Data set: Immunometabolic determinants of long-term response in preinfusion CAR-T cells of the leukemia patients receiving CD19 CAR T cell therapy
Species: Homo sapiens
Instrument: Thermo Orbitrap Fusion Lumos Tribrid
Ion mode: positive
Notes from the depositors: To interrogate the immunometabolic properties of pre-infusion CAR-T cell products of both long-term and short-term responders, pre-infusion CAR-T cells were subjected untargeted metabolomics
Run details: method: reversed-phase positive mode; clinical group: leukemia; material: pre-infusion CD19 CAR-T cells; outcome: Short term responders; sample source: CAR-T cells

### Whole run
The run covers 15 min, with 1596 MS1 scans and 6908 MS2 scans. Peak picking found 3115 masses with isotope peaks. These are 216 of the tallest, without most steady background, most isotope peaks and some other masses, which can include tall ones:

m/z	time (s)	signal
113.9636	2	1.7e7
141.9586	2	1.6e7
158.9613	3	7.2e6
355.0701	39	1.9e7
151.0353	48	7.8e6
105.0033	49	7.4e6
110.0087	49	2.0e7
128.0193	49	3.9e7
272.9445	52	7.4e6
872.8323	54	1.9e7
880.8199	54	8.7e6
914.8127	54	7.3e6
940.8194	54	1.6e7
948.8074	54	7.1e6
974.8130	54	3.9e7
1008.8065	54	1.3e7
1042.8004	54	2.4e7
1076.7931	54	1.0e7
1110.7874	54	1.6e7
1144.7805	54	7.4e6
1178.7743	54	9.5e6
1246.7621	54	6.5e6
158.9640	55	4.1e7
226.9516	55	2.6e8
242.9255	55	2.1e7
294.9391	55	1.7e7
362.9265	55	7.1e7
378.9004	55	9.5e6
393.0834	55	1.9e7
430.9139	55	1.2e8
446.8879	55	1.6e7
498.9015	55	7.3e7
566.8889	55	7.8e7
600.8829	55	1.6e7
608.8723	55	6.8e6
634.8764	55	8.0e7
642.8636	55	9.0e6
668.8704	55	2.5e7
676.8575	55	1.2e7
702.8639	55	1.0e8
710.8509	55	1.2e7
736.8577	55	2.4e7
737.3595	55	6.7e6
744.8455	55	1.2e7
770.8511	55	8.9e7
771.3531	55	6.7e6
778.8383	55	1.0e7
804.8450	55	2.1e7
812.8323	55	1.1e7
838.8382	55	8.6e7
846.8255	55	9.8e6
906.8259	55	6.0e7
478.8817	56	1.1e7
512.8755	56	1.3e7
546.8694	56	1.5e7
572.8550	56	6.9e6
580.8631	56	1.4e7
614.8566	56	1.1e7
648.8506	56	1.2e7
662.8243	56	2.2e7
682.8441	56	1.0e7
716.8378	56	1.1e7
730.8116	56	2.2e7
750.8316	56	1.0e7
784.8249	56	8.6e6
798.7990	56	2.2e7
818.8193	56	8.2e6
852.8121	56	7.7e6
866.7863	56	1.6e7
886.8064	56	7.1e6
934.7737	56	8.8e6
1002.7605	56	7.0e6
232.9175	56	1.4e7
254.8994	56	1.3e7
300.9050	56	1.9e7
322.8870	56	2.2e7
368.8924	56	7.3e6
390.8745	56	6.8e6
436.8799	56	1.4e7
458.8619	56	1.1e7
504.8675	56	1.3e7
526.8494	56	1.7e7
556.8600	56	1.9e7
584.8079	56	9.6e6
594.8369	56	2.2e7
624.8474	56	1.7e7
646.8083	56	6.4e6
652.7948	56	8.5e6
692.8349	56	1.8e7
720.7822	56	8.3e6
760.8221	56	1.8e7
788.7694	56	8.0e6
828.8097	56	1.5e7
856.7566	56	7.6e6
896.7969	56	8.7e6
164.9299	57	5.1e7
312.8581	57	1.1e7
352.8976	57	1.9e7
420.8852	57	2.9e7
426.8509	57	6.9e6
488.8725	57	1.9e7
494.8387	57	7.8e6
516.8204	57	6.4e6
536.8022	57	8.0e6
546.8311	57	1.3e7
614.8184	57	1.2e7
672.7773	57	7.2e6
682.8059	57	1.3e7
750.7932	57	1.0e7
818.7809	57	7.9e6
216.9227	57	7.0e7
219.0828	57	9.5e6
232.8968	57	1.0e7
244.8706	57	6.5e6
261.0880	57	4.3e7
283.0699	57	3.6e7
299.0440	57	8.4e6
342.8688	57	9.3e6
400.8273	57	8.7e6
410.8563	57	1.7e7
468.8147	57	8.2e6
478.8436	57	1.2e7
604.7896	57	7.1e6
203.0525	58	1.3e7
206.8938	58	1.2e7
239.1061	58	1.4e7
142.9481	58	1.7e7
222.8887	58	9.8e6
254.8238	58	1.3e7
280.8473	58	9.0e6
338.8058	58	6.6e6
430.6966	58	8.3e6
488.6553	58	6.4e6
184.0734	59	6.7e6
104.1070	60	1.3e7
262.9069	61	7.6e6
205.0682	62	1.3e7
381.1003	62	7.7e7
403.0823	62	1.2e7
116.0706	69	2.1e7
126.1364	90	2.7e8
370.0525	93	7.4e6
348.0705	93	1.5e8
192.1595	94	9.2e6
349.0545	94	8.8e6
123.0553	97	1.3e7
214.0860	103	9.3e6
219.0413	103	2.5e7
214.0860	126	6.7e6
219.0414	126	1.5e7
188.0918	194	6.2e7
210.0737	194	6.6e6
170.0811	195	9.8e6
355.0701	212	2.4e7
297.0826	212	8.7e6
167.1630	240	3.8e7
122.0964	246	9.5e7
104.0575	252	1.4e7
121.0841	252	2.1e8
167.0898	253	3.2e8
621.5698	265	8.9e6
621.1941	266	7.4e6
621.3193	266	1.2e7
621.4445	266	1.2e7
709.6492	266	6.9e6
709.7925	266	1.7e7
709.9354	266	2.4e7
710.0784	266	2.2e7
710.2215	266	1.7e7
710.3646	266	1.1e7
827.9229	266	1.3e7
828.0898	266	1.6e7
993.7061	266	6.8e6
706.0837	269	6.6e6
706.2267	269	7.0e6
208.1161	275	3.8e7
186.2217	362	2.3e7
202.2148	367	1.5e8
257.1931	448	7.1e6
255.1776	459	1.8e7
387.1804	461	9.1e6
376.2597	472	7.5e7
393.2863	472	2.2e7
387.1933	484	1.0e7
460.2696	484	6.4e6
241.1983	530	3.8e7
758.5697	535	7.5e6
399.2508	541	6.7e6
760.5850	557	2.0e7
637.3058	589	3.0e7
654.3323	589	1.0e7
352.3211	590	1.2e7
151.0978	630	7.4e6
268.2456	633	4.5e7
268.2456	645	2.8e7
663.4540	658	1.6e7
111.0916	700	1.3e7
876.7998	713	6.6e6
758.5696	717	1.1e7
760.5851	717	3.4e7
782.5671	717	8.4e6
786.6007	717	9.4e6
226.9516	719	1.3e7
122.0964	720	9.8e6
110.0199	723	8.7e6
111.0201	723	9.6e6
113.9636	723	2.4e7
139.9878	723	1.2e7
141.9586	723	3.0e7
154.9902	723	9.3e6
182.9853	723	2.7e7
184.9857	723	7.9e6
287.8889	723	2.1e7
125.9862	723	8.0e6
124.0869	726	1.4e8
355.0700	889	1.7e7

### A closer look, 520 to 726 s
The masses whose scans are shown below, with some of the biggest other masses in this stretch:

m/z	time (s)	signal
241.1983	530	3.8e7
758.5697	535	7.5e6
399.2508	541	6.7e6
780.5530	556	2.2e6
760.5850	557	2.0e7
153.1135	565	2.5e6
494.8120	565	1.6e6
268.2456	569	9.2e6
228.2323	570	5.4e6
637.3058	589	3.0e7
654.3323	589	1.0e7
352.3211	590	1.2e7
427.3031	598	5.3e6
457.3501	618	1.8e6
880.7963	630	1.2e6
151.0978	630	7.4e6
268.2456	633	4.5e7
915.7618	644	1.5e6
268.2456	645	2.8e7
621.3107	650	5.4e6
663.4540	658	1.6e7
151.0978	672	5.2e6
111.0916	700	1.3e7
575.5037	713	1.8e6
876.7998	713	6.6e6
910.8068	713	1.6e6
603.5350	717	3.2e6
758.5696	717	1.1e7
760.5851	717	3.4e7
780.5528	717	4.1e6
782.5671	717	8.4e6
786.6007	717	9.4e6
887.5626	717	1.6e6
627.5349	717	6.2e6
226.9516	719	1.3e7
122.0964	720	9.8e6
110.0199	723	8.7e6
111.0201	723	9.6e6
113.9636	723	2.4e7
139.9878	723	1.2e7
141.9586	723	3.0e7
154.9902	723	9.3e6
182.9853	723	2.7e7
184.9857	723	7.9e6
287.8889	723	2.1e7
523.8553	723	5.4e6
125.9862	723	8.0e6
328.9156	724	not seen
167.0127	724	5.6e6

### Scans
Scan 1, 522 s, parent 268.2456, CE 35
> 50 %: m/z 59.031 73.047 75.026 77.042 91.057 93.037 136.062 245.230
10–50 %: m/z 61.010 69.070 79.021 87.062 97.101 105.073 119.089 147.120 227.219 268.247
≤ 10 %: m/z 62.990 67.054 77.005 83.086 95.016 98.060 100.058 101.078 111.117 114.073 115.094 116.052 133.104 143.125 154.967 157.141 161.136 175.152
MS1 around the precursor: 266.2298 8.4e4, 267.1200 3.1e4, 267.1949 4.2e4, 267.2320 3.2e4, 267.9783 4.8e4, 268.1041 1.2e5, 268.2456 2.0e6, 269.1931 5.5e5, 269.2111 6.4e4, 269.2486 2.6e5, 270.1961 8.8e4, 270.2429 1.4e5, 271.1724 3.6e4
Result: By mass alone: 67.054 C5H7+.

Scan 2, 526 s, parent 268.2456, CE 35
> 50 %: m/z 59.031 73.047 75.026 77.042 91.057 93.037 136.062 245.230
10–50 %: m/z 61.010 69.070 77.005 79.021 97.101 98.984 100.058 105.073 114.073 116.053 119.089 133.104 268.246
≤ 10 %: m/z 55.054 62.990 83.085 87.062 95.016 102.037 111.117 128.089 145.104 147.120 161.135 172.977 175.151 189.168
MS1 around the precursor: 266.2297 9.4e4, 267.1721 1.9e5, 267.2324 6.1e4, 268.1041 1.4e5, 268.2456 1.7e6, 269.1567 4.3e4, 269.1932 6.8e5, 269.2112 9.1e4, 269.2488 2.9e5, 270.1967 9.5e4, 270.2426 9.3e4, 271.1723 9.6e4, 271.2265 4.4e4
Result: By mass alone: 55.054 C4H7+.

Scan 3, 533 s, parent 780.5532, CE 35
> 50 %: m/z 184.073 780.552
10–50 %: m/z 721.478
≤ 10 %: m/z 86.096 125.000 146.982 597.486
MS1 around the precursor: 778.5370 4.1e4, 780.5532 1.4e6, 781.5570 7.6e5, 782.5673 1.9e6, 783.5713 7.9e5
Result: Tentative composition C42H80NNaO8P+. Estimated probability 0.62. Class: Glycerophospholipids.
Annotated peaks:
780.552: precursor
721.478: C39H71NaO8P+ loss of C3H9N
146.982: C2H5NaO4P+
86.096: C5H12N+

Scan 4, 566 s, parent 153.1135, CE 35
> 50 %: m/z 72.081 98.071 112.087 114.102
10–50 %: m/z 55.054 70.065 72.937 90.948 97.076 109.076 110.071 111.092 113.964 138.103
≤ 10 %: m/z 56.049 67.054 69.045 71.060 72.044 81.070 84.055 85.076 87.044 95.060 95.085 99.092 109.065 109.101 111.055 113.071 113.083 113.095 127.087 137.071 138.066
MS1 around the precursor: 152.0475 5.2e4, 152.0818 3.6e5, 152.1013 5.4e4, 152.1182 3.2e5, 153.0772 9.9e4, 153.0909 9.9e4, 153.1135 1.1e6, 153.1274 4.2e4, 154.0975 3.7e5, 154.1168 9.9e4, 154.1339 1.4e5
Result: Tentative composition C7H13N4+. Estimated probability 0.72.
Annotated peaks:
114.102: C5H12N3+ loss of C2HN
113.083: C4H9N4+ loss of C3H4
112.087: C5H10N3+ loss of C2H3N
111.092: C6H11N2+ loss of CH2N2
110.071: C5H8N3+ loss of C2H5N
109.076: C6H9N2+ loss of CH4N2
99.092: C5H11N2+ loss of C2H2N2
98.071: C4H8N3+ loss of C3H5N
97.076: C5H9N2+ loss of C2H4N2
95.060: C5H7N2+ loss of C2H6N2
85.076: C4H9N2+ loss of C3H4N2
84.055: C3H6N3+ loss of C4H7N
72.081: C4H10N+ loss of C3H3N3
71.060: C3H7N2+ loss of C4H6N2
70.065: C4H8N+ loss of C3H5N3
69.045: C3H5N2+ loss of C4H8N2
67.054: C5H7+ loss of C2H6N4
56.049: C3H6N+ loss of C4H7N3
55.054: C4H7+ loss of C3H6N4

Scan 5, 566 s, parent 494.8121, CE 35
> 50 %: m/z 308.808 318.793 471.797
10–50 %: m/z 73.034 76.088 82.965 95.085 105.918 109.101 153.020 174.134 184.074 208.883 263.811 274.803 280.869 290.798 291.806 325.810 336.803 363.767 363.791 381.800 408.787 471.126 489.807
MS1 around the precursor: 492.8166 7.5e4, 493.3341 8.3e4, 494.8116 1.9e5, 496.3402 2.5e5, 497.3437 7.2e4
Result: Reads as inorganic or metal-containing ion. Estimated probability 0.65.

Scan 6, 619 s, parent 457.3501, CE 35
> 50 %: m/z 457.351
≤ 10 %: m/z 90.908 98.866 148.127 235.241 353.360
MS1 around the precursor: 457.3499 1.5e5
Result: Ion formula C24H50NaO6+; adduct and structure open. Another ion of the same compound would help confirm this.

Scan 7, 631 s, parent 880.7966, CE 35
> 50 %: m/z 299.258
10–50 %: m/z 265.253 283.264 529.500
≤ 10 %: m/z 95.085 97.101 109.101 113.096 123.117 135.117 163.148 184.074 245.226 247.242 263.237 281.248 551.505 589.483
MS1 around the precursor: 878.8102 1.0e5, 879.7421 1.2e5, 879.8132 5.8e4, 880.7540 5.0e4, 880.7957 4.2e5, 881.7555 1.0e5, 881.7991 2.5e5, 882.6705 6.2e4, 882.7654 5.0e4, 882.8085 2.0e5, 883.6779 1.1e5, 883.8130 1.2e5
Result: By mass alone: 163.148 C12H19+, 135.117 C10H15+, 109.101 C8H13+, 97.101 C7H13+, 95.085 C7H11+.

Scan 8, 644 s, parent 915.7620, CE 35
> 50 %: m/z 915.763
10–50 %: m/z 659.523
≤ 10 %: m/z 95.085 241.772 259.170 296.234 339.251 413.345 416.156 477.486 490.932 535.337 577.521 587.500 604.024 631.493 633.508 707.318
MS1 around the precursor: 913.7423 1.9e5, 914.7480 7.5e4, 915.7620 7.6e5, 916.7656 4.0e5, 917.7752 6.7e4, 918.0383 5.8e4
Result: Tentative composition C55H104NaO8+.
Annotated peaks:
915.763: precursor
659.523: C39H72NaO6+
631.493: C37H68NaO6+
587.500: C36H68NaO4+
577.521: C37H69O4+
339.251: C18H36NaO4+
259.170: C17H23O2+
95.085: C7H11+

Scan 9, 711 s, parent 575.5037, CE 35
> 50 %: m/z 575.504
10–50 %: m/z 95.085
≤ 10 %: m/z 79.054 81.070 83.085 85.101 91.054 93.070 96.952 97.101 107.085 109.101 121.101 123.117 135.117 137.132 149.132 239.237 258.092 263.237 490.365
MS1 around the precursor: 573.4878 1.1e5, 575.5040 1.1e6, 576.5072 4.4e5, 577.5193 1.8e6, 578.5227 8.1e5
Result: Tentative composition C37H67O4+. This spectrum alone may not be enough to confirm it. Estimated probability 0.75.
Annotated peaks:
575.504: precursor
263.237: C18H31O+
239.237: C16H31O+
149.132: C11H17+
137.132: C10H17+
135.117: C10H15+
123.117: C9H15+
121.101: C9H13+
109.101: C8H13+
107.085: C8H11+
97.101: C7H13+
95.085: C7H11+
93.070: C7H9+
91.054: C7H7+
85.101: C6H13+
83.085: C6H11+
81.070: C6H9+
79.054: C6H7+

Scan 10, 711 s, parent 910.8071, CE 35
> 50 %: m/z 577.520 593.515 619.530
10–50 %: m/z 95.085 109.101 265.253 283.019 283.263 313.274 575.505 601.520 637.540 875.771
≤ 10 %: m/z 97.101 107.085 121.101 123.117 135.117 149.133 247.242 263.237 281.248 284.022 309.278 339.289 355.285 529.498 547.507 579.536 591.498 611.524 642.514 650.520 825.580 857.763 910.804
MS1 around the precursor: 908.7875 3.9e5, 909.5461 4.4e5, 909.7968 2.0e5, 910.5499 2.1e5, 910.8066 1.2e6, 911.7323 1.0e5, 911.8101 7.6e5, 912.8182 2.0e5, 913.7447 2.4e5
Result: Ion formula C55H108NO8+; adduct and structure open. Estimated probability 0.98. Class: Glycerolipids.
Annotated peaks:
910.804: precursor
875.771: C55H103O7+ loss of H2O + NH3
637.540: C39H73O6+
611.524: C37H71O6+
593.515: C37H69O5+
579.536: C37H71O4+
577.520: C37H69O4+
547.507: C36H67O3+
355.285: C21H39O4+
339.289: C21H39O3+
313.274: C19H37O3+
309.278: C20H37O2+
283.263: C18H35O2+
281.248: C18H33O2+
265.253: C18H33O+
263.237: C18H31O+
247.242: C18H31+
149.133: C11H17+
135.117: C10H15+
123.117: C9H15+
121.101: C9H13+
109.101: C8H13+
107.085: C8H11+
97.101: C7H13+
95.085: C7H11+

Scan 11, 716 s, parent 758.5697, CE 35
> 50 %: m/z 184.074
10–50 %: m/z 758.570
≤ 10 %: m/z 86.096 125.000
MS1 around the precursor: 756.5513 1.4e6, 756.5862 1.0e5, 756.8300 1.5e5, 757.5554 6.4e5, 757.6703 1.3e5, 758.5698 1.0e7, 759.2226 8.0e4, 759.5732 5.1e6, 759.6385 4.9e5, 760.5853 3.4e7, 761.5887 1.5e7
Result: Lipid PC 34:2 (C42H80NO8P, [M+H]+); chains and positions are not fixed. Estimated probability 0.99.
Annotated peaks:
758.570: precursor
184.074: C5H15NO4P+
125.000: C2H6O4P+
86.096: C5H12N+

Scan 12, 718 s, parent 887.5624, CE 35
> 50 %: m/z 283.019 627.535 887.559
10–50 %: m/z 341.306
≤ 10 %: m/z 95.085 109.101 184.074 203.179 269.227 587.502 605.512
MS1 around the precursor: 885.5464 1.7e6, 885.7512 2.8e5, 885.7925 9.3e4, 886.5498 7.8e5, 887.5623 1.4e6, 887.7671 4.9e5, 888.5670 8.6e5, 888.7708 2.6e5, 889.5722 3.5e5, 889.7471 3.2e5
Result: Tentative composition C47H84O13P+. Estimated probability 0.56.
Annotated peaks:
887.559: precursor
627.535: C41H71O4+
605.512: C38H69O5+
587.502: C38H67O4+
341.306: C21H41O3+
269.227: C20H29+
203.179: C15H23+
109.101: C8H13+
95.085: C7H11+

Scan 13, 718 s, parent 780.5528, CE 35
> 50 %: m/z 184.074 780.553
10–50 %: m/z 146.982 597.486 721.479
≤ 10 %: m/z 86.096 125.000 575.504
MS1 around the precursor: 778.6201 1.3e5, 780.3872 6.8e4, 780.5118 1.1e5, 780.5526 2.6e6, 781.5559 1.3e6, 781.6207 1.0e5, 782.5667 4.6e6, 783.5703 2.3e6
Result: Comes out with scan 11, and the two masses fit one molecule, C42H80NO8P, as [M+H]+ there and [M+Na]+ here. So this ion is probably C42H80NNaO8P+.
Annotated peaks:
780.553: precursor
721.479: C39H71NaO8P+ loss of C3H9N
575.504: C37H67O4+
146.982: C2H5NaO4P+
86.096: C5H12N+

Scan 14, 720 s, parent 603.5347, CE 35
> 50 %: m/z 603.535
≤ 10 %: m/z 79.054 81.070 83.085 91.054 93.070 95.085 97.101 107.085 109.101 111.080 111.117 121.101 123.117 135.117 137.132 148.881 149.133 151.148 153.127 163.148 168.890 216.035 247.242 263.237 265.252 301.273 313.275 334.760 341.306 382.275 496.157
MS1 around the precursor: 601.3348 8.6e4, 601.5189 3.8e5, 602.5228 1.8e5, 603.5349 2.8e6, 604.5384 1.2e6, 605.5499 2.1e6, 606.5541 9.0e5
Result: Ion C39H71O4+, likely [M+H-H2O]+ of C39H72O5; structure open. Estimated probability 0.84. Class: Glycerolipids.
Annotated peaks:
603.535: precursor
341.306: C21H41O3+
301.273: C18H37O3+
265.252: C18H33O+
263.237: C18H31O+
247.242: C18H31+
163.148: C12H19+
153.127: C10H17O+
151.148: C11H19+
149.133: C11H17+
137.132: C10H17+
135.117: C10H15+
123.117: C9H15+
121.101: C9H13+
111.117: C8H15+
111.080: C7H11O+
109.101: C8H13+
107.085: C8H11+
97.101: C7H13+
95.085: C7H11+
93.070: C7H9+
91.054: C7H7+
83.085: C6H11+
81.070: C6H9+
79.054: C6H7+

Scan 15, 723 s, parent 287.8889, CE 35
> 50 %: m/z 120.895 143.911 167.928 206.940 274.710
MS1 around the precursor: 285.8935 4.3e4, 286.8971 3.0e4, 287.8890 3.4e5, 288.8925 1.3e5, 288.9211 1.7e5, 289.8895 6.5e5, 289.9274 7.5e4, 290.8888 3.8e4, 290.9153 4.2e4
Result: Reads as inorganic or metal-containing ion. Estimated probability 0.65.

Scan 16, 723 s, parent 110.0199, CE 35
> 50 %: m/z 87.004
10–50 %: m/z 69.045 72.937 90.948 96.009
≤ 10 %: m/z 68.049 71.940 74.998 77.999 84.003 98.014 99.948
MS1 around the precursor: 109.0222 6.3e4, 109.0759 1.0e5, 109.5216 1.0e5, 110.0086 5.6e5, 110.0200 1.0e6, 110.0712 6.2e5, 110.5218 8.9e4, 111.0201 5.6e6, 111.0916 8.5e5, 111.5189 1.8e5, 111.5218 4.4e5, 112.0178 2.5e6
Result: Unassigned. The spectrum may be mixed.

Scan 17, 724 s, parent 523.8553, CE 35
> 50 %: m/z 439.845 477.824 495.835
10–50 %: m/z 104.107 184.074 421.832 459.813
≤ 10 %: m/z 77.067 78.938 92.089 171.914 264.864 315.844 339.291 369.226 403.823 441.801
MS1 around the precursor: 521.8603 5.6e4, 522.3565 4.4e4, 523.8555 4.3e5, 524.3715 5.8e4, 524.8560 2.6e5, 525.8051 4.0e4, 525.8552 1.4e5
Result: Reads as inorganic or metal-containing ion. Estimated probability 0.80.

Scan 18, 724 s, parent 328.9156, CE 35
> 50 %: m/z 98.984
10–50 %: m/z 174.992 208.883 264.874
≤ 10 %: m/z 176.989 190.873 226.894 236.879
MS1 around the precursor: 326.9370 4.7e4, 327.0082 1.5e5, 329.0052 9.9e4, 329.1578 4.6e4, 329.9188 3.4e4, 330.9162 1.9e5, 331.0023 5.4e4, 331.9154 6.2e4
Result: Reads as inorganic or metal-containing ion. Estimated probability 0.80.

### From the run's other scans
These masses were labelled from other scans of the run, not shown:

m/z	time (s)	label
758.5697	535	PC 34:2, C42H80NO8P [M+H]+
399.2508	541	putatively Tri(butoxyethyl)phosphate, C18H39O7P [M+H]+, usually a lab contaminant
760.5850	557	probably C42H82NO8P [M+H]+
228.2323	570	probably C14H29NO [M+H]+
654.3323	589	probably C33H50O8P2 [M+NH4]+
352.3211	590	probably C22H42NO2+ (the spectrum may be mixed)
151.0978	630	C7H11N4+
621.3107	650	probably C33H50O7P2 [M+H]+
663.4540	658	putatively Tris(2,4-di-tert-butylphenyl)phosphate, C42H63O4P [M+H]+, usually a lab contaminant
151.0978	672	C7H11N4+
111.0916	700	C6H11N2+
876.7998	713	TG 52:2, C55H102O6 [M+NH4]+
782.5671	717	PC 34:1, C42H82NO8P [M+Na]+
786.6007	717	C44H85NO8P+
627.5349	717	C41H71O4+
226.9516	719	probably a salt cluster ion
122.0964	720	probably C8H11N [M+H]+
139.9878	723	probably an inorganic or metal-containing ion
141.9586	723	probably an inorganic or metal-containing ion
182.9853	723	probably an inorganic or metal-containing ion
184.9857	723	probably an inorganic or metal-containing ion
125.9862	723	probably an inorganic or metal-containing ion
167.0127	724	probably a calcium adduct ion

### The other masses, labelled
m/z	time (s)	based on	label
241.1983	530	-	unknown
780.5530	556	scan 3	tentatively C42H80NNaO8P+
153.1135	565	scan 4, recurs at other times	tentatively C7H13N4+ (perhaps background, or a peak's tail)
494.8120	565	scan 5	probably an inorganic or metal-containing ion
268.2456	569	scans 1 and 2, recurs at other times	unknown (perhaps background, or a peak's tail)
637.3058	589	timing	probably [M+H]+ of the molecule that gives 654.3323 (C33H50O8P2)
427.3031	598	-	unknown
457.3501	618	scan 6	probably C24H50NaO6+
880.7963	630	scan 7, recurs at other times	unknown (perhaps background, or a peak's tail)
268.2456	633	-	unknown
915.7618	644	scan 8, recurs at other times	tentatively C55H104NaO8+ (perhaps background, or a peak's tail)
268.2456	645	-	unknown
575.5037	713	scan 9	tentatively C37H67O4+
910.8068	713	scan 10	C55H108NO8+
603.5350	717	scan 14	probably C39H72O5 [M+H-H2O]+
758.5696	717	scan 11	PC 34:2, C42H80NO8P [M+H]+
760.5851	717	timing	probably [M+H]+ of the molecule that gives 782.5671 (PC 34:1)
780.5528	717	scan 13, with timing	probably [M+Na]+ of the molecule that gives 758.5696 (PC 34:2)
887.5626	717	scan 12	tentatively C47H84O13P+
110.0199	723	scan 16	unknown
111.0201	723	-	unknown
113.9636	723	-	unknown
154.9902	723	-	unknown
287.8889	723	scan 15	probably an inorganic or metal-containing ion
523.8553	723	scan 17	probably an inorganic or metal-containing ion
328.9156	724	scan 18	probably an inorganic or metal-containing ion (not in the survey scan, so doubtful)

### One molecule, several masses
- At 589 s, 2 masses probably come from one molecule, C33H50O8P2: 654.3323 [M+NH4]+ and 637.3058 [M+H]+.
- At 717 s, 2 masses probably come from one molecule, PC 34:2 (C42H80NO8P): 758.5696 [M+H]+ and 780.5528 [M+Na]+.
- At 717 s, 2 masses probably come from one molecule, PC 34:1 (C42H82NO8P): 782.5671 [M+Na]+ and 760.5851 [M+H]+.